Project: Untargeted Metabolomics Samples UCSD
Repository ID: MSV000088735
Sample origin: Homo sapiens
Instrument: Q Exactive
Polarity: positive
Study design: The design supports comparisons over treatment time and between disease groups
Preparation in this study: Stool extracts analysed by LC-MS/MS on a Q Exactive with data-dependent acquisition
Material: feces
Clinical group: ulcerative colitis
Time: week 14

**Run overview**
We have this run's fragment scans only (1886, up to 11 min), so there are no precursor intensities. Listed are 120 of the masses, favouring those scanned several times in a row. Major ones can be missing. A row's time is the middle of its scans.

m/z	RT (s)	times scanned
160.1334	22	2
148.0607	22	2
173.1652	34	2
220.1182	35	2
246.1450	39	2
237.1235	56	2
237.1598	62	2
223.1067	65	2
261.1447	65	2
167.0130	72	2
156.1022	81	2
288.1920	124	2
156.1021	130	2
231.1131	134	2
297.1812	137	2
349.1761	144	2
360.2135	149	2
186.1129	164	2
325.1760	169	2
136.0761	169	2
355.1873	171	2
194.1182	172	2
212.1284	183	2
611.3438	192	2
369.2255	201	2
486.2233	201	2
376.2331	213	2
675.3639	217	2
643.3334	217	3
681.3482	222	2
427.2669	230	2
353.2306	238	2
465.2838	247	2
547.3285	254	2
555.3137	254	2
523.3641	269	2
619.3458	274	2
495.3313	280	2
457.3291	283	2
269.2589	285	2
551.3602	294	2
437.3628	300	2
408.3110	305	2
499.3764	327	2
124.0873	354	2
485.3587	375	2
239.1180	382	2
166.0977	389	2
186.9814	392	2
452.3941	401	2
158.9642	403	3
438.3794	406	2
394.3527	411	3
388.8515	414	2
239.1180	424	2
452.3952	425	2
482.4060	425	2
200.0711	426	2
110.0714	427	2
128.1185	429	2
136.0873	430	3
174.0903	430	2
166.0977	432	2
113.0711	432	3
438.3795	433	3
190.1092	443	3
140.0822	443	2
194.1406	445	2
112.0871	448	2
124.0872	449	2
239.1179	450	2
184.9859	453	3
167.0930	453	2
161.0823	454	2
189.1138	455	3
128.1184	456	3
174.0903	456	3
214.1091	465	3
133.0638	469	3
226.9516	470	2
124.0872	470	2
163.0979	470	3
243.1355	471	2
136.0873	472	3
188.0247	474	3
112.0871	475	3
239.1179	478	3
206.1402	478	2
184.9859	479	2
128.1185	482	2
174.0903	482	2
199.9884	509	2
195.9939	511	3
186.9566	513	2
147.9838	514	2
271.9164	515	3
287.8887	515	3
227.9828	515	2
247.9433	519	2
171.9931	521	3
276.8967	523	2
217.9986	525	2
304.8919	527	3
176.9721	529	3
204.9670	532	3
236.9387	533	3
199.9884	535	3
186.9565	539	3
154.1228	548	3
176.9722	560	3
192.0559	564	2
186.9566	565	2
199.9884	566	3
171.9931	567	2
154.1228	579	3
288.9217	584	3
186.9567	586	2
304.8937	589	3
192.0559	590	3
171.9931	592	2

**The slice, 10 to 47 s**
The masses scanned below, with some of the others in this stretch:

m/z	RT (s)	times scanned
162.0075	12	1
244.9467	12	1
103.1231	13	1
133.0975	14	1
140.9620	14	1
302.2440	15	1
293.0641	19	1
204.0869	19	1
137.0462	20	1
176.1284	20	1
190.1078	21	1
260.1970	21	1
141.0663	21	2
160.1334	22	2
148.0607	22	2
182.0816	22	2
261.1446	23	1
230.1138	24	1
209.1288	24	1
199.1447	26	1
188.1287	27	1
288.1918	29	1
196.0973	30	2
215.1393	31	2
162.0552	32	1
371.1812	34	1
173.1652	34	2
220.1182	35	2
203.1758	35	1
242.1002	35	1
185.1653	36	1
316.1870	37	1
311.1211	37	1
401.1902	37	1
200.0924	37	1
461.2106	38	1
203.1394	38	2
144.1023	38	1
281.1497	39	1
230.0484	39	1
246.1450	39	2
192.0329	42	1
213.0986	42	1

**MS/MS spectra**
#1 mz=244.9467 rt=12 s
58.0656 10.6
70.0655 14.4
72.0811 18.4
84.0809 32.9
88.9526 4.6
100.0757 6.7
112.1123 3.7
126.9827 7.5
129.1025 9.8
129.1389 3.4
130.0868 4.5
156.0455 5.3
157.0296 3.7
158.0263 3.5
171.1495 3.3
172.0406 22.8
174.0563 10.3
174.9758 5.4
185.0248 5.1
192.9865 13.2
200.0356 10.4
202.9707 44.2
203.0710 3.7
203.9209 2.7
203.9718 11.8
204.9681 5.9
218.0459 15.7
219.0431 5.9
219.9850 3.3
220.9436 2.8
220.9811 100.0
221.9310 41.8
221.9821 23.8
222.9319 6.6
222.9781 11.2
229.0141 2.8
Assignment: Likely inorganic or metal-containing ion. Estimated probability 0.80.

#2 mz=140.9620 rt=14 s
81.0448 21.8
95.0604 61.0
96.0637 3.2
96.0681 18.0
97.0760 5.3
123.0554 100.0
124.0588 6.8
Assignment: No formula scored well. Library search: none.

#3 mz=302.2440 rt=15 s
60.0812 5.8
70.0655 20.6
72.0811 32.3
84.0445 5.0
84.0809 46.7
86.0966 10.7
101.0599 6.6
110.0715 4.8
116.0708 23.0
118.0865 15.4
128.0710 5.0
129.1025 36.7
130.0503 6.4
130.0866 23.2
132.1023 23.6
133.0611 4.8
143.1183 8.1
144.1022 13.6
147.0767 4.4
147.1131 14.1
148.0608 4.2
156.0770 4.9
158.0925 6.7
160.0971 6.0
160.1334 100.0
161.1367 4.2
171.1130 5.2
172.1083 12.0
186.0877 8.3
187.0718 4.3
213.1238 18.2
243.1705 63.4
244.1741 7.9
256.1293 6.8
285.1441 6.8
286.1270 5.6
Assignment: Ion C15H32N3O3+, likely [M+H]+ of C15H31N3O3; structure open. Estimated probability 0.75. Likely class: Carboxylic acids and derivatives.
Peak assignments:
60.0812 = C3H10N+
70.0655 = C4H8N+
72.0811 = C4H10N+
84.0445 = C4H6NO+
84.0809 = C5H10N+
86.0966 = C5H12N+
101.0599 = C5H9O2+
110.0715 = C5H8N3+
116.0708 = C5H10NO2+
118.0865 = C5H12NO2+
128.0710 = C6H10NO2+
129.1025 = C6H13N2O+
130.0503 = C5H8NO3+
130.0866 = C6H12NO2+
132.1023 = C6H14NO2+
133.0611 = C4H9N2O3+
143.1183 = C7H15N2O+
144.1022 = C7H14NO2+
147.0767 = C5H11N2O3+
147.1131 = C6H15N2O2+
156.0770 = C6H10N3O2+
158.0925 = C6H12N3O2+
160.0971 = C7H14NO3+
160.1334 = C8H18NO2+
171.1130 = C8H15N2O2+
172.1083 = C7H14N3O2+
243.1705 = C12H23N2O3+ (loss of C3H9N)

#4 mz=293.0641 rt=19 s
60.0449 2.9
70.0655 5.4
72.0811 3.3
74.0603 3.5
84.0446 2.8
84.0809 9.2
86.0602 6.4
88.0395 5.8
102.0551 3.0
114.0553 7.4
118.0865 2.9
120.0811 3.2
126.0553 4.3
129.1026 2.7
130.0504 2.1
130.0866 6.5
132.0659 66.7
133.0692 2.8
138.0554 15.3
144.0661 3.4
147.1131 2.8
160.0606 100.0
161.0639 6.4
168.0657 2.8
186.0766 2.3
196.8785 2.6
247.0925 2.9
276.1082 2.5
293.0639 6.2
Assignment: By mass alone: 160.0606 C6H10NO4+, 138.0554 C7H8NO2+, 132.0659 C5H10NO3+, 130.0866 C6H12NO2+, 114.0553 C5H8NO2+, 88.0395 C3H6NO2+, 86.0602 C4H8NO+, 84.0809 C5H10N+, 70.0655 C4H8N+. No formula scored well. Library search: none.

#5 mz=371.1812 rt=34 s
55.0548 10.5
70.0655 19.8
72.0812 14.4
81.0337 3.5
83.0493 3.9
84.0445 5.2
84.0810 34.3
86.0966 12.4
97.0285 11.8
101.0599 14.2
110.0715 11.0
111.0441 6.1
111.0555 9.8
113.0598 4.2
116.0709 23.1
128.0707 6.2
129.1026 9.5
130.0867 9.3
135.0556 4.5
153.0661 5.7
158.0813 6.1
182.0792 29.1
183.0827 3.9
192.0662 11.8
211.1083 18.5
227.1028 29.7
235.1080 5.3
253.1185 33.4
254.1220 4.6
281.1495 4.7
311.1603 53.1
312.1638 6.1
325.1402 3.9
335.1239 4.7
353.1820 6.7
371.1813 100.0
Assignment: Losses from the precursor: C2H4O2 to 311.1603. Tentative formulas, best first: C17H27N2O7+, score 0.66. Under C17H27N2O7+: fragment formulas: 325.1402 C15H21N2O6+, 311.1603 C15H23N2O5+, 281.1495 C14H21N2O4+, 253.1185 C12H17N2O4+, 235.1080 C12H15N2O3+, 227.1028 C10H15N2O4+, 211.1083 C10H15N2O3+, 192.0662 C10H10NO3+, 158.0813 C7H12NO3+, 153.0661 C7H9N2O2+, 135.0556 C7H7N2O+, 130.0867 C6H12NO2+, 129.1026 C6H13N2O+, 128.0707 C6H10NO2+, 116.0709 C5H10NO2+, 113.0598 C6H9O2+, 111.0555 C5H7N2O+, 111.0441 C6H7O2+, 101.0599 C5H9O2+, 97.0285 C5H5O2+, 86.0966 C5H12N+, 84.0810 C5H10N+, 84.0445 C4H6NO+, 83.0493 C5H7O+, 81.0337 C5H5O+, 72.0812 C4H10N+, 70.0655 C4H8N+, 55.0548 C4H7+. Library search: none.

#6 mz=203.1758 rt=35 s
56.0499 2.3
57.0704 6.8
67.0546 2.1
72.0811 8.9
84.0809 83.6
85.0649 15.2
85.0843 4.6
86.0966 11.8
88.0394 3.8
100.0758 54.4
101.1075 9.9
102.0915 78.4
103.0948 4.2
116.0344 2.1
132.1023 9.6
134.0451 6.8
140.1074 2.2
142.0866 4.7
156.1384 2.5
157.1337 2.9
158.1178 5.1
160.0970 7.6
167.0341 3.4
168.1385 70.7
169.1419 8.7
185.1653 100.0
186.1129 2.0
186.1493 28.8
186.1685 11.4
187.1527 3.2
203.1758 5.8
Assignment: The ion is C10H23N2O2+. Estimated probability 0.99.
Peak assignments:
57.0704 = C4H9+
72.0811 = C4H10N+
84.0809 = C5H10N+
85.0649 = C5H9O+
86.0966 = C5H12N+
100.0758 = C5H10NO+
101.1075 = C5H13N2+
102.0915 = C5H12NO+
132.1023 = C6H14NO2+ (loss of C4H9N)
158.1178 = C8H16NO2+ (loss of C2H7N)
168.1385 = C10H18NO+ (loss of H2O + NH3)
185.1653 = C10H21N2O+ (loss of H2O)
186.1493 = C10H20NO2+ (loss of NH3)
203.1758 = C10H23N2O2+ (precursor)

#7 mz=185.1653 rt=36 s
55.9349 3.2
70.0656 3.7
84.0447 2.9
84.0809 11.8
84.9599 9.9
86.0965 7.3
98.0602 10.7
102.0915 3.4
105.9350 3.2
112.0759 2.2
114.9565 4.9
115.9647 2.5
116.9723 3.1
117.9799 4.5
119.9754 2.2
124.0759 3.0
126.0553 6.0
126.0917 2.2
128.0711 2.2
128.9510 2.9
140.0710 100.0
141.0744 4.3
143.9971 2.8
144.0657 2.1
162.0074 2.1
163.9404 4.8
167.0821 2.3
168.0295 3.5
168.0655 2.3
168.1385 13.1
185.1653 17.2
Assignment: Best ion formula, uncertain: C10H21N2O+. Another ion of the same compound would help confirm this. Much of the strong signal is not assigned to this ion.

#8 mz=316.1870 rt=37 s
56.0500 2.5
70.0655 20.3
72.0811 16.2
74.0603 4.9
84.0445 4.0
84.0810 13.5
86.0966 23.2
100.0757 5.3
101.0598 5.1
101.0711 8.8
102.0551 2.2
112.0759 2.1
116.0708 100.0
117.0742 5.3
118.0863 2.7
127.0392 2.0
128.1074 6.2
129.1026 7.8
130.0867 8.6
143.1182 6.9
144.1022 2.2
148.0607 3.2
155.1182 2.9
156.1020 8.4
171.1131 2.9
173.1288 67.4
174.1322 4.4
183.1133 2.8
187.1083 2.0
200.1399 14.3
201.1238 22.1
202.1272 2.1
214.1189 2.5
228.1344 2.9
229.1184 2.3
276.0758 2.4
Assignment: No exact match. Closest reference: H-thr-pro-oh, CC(O)C(N)C(=O)N1CCCC1C(=O)O ([M+H]+ 217.1183), shifted by +99.0684 (+C5H9NO). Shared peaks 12, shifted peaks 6. That gives C14H25N3O5 ([M+H]+). The scaffold is a hypothesis.
Peak assignments:
56.0500 = C3H6N+
70.0655 = C4H8N+
72.0811 = C4H10N+
74.0603 = C3H8NO+
84.0445 = C4H6NO+
84.0810 = C5H10N+
86.0966 = C5H12N+
100.0757 = C5H10NO+
101.0711 = C4H9N2O+
102.0551 = C4H8NO2+
116.0708 = C5H10NO2+
129.1026 = C6H13N2O+
130.0867 = C6H12NO2+
143.1182 = C7H15N2O+
155.1182 = C8H15N2O+
171.1131 = C8H15N2O2+
173.1288 = C8H17N2O2+
183.1133 = C9H15N2O2+
200.1399 = C9H18N3O2+
201.1238 = C9H17N2O3+
228.1344 = C10H18N3O3+ (loss of C4H8O2)
229.1184 = C10H17N2O4+ (loss of C4H9NO)

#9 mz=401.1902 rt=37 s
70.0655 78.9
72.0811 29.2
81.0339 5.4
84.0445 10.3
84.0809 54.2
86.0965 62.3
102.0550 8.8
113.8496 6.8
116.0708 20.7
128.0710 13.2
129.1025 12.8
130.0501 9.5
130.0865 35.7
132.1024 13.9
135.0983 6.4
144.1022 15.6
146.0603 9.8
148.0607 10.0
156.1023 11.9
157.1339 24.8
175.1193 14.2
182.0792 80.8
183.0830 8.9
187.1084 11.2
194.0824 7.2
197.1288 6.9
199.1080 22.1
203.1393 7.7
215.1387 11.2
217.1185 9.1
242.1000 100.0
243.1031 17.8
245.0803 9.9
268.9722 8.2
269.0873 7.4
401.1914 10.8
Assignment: Best ion formula, uncertain: C16H30N2NaO8+. Another ion of the same compound would help confirm this. Estimated probability 0.53.
Peak assignments:
70.0655 = C4H8N+
72.0811 = C4H10N+
81.0339 = C5H5O+
84.0445 = C4H6NO+
84.0809 = C5H10N+
86.0965 = C5H12N+
102.0550 = C4H8NO2+
116.0708 = C5H10NO2+
128.0710 = C6H10NO2+
129.1025 = C6H13N2O+
130.0501 = C5H8NO3+
130.0865 = C6H12NO2+
132.1024 = C6H14NO2+
144.1022 = C7H14NO2+
146.0603 = C9H8NO+
148.0607 = C5H10NO4+
156.1023 = C8H14NO2+
157.1339 = C8H17N2O+
182.0792 = C7H13NNaO3+
187.1084 = C8H15N2O3+
194.0824 = C10H12NO3+
197.1288 = C10H17N2O2+
199.1080 = C9H15N2O3+
203.1393 = C9H19N2O3+
215.1387 = C10H19N2O3+
217.1185 = C9H17N2O4+
242.1000 = C9H17NNaO5+
245.0803 = C14H13O4+
401.1914 = C16H30N2NaO8+ (precursor)

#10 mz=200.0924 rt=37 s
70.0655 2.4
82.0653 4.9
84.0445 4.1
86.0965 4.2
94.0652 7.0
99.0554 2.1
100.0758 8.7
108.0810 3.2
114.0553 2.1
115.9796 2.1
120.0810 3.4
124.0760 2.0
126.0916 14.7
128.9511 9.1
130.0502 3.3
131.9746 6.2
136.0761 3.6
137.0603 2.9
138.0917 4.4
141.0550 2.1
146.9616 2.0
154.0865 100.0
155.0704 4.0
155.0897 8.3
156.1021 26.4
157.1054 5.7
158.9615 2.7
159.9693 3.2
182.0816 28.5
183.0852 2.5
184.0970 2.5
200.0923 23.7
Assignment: Best ion formula, uncertain: C9H14NO4+. Estimated probability 0.89.
Peak assignments:
82.0653 = C5H8N+
84.0445 = C4H6NO+
86.0965 = C5H12N+
94.0652 = C6H8N+
100.0758 = C5H10NO+
126.0916 = C7H12NO+ (loss of C2H2O3)
138.0917 = C8H12NO+ (loss of CH2O3)
154.0865 = C8H12NO2+ (loss of CH2O2)
155.0704 = C8H11O3+ (loss of CH3NO)
156.1021 = C8H14NO2+ (loss of CO2)
182.0816 = C9H12NO3+ (loss of H2O)
200.0923 = C9H14NO4+ (precursor)

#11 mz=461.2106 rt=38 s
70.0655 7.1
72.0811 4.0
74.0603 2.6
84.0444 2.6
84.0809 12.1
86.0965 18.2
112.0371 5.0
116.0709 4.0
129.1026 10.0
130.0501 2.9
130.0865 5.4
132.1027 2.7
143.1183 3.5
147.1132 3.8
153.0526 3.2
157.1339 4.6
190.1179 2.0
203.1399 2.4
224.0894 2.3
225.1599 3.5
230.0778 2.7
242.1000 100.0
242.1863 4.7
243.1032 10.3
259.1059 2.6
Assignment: The ion is C18H34N2NaO10+. Estimated probability 0.92.
Peak assignments:
70.0655 = C4H8N+
84.0809 = C5H10N+
86.0965 = C5H12N+
112.0371 = C3H7NNaO2+
116.0709 = C5H10NO2+
129.1026 = C6H13N2O+
130.0865 = C6H12NO2+
157.1339 = C8H17N2O+
242.1000 = C9H17NNaO5+

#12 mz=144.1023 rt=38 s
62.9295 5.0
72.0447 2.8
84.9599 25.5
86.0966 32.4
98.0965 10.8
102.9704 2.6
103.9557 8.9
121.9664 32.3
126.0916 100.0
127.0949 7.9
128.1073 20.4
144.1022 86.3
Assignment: The ion is C7H14NO2+. Possibly formed in the source. Estimated probability 0.99.
Peak assignments:
86.0966 = C5H12N+ (loss of C2H2O2)
98.0965 = C6H12N+ (loss of CH2O2)
126.0916 = C7H12NO+ (loss of H2O)
144.1022 = C7H14NO2+ (precursor)

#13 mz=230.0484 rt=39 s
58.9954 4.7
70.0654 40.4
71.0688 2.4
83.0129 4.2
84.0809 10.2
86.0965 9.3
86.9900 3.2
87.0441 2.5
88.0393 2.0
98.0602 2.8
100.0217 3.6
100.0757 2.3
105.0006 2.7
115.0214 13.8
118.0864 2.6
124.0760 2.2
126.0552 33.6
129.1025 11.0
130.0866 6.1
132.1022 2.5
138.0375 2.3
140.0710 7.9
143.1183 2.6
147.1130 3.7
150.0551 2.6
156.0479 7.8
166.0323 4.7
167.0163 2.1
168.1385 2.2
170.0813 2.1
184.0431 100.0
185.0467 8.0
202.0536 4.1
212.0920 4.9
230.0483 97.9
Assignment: Ion C9H12NO4S+, likely [M+H]+ of C9H11NO4S; structure open. Estimated probability 0.79. Likely class: Carboxylic acids and derivatives.
Ranked candidates for C9H11NO4S [M+H]+:
CC1=C(C)C(=O)N(C(CS)C(=O)O)C1=O (in silico), p=0.07
CC1=C(O)C(=O)C2(C)SCC(C(=O)O)N12, p=0.05
none of these, p=0.88
Peak assignments:
58.9954 = C2H3S+
70.0654 = C4H8N+
83.0129 = C4H3O2+
84.0809 = C5H10N+
115.0214 = C5H7OS+
126.0552 = C6H8NO2+
130.0866 = C6H12NO2+ (loss of C3O2S)
140.0710 = C7H10NO2+ (loss of C2H2O2S)
156.0479 = C7H10NOS+ (loss of C2H2O3)
166.0323 = C8H8NOS+ (loss of CH2O2 + H2O)
184.0431 = C8H10NO2S+ (loss of CH2O2)
202.0536 = C8H12NO3S+ (loss of CO)
230.0483 = C9H12NO4S+ (precursor)

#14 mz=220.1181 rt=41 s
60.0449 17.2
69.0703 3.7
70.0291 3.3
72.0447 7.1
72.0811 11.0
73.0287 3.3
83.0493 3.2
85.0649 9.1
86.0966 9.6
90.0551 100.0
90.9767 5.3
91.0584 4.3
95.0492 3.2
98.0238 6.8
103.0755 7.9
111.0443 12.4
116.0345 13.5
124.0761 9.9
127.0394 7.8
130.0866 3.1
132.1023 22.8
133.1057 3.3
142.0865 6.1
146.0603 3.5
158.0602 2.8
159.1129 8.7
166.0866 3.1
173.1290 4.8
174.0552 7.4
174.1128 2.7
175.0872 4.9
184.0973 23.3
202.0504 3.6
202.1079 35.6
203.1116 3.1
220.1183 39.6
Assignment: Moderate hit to pantothenic acid, CC(C)(CO)C(O)C(=O)NCCC(=O)O; C9H17NO5 as [M+H]+. The formula is firmer than the structure. Class: Organic oxygen compounds > Organooxygen compounds.
Peak assignments:
69.0703 = C5H9+
70.0291 = C3H4NO+
72.0447 = C3H6NO+
73.0287 = C3H5O2+
83.0493 = C5H7O+
85.0649 = C5H9O+
86.0966 = C5H12N+
90.0551 = C3H8NO2+
95.0492 = C6H7O+
98.0238 = C4H4NO2+
103.0755 = C5H11O2+
116.0345 = C4H6NO3+
124.0761 = C7H10NO+
142.0865 = C7H12NO2+ (loss of C2H6O3)
166.0866 = C9H12NO2+ (loss of 3 H2O)
174.1128 = C8H16NO3+ (loss of CH2O2)
184.0973 = C9H14NO3+ (loss of 2 H2O)
202.1079 = C9H16NO4+ (loss of H2O)
220.1183 = C9H18NO5+ (precursor)

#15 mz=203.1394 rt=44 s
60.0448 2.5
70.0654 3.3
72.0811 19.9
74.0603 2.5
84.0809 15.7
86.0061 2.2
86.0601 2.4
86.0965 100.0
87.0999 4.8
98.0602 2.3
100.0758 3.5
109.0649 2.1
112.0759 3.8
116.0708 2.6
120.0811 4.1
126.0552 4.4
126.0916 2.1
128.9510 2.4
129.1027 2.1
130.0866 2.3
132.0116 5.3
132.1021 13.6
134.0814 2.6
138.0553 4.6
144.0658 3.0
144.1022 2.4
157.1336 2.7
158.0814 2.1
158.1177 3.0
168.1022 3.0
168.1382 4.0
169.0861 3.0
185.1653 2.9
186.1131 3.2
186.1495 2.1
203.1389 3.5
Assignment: Ion C9H19N2O3+, likely [M+H]+ of C9H18N2O3; structure open. Estimated probability 0.94. Likely class: Carboxylic acids and derivatives.
Ranked candidates for C9H18N2O3 [M+H]+:
Ala-Ile, CCC(C)C(NC(=O)C(C)N)C(=O)O, p=0.13
Ala-Leu, CC(C)CC(NC(=O)C(C)N)C(=O)O, p=0.04
none of these, p=0.83
Peak assignments:
72.0811 = C4H10N+
84.0809 = C5H10N+
86.0965 = C5H12N+
120.0811 = C8H10N+
126.0552 = C6H8NO2+
132.1021 = C6H14NO2+ (loss of C3H5NO)
203.1389 = C9H19N2O3+ (precursor)

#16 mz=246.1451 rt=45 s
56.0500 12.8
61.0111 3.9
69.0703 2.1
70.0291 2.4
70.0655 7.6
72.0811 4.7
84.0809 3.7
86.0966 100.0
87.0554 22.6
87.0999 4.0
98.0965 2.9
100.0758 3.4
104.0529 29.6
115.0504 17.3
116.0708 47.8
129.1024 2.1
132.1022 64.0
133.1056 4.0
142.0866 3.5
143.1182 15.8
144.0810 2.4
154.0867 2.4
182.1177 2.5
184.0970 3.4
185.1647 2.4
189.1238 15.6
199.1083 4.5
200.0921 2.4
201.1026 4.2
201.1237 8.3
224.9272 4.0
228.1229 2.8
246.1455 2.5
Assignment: Ion C10H20N3O4+, likely [M+H]+ of C10H19N3O4; structure open. Estimated probability 0.98. Likely class: Carboxylic acids and derivatives.
Ranked candidates for C10H19N3O4 [M+H]+:
Gly-Gly-Ile, CCC(C)C(NC(=O)CNC(=O)CN)C(=O)O, p=0.11
Gly-Gly-Leu, CC(C)CC(NC(=O)CNC(=O)CN)C(=O)O, p=0.07
none of these, p=0.82
Peak assignments:
56.0500 = C3H6N+
70.0655 = C4H8N+
72.0811 = C4H10N+
86.0966 = C5H12N+
87.0554 = C3H7N2O+
115.0504 = C4H7N2O2+
116.0708 = C5H10NO2+
132.1022 = C6H14NO2+
143.1182 = C7H15N2O+
189.1238 = C8H17N2O3+ (loss of C2H3NO)
199.1083 = C9H15N2O3+ (loss of CH5NO)
201.1237 = C9H17N2O3+ (loss of CH3NO)
246.1455 = C10H20N3O4+ (precursor)

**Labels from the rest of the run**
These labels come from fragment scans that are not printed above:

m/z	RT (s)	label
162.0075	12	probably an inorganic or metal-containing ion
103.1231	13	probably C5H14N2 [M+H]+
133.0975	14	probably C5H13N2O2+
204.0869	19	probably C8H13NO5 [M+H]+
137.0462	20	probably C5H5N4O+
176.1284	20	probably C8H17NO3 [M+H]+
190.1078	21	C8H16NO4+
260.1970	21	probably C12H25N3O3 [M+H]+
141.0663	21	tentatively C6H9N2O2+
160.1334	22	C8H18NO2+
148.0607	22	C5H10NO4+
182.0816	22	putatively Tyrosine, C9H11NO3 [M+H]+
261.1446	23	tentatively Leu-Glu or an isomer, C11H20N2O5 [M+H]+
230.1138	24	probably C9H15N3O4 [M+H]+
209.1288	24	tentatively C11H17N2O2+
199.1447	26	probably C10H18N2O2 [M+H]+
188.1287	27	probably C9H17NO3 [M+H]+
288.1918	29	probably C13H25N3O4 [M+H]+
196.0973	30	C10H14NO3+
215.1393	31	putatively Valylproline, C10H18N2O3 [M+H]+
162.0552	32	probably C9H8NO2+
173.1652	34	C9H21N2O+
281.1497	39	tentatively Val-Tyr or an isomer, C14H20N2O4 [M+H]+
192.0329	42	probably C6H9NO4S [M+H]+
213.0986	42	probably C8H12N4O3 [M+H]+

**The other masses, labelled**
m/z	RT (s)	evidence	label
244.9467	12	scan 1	probably an inorganic or metal-containing ion
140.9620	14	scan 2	unlabelled
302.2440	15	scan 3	probably C15H31N3O3 [M+H]+
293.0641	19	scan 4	unlabelled
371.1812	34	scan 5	unlabelled
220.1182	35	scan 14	tentatively pantothenic acid or an isomer, C9H17NO5 [M+H]+
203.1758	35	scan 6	C10H23N2O2+
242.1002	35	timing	probably [M+Na]+ of the molecule that gives 220.1182 (tentatively pantothenic acid or an isomer)
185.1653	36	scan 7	tentatively C10H21N2O+ (the spectrum may be mixed)
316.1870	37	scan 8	probably C14H25N3O5 [M+H]+
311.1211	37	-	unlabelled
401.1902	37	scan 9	tentatively C16H30N2NaO8+
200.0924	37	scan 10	tentatively C9H14NO4+
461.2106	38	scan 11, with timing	probably [2M+Na]+ of the molecule that gives 220.1182 (tentatively pantothenic acid or an isomer)
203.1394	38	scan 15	probably C9H18N2O3 [M+H]+
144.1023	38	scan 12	C7H14NO2+
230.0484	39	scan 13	probably C9H11NO4S [M+H]+
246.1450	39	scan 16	probably C10H19N3O4 [M+H]+

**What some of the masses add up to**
- At 35 s, 3 masses probably come from one molecule, tentatively pantothenic acid or an isomer (C9H17NO5): 220.1182 [M+H]+, 242.1002 [M+Na]+ and 461.2106 [2M+Na]+.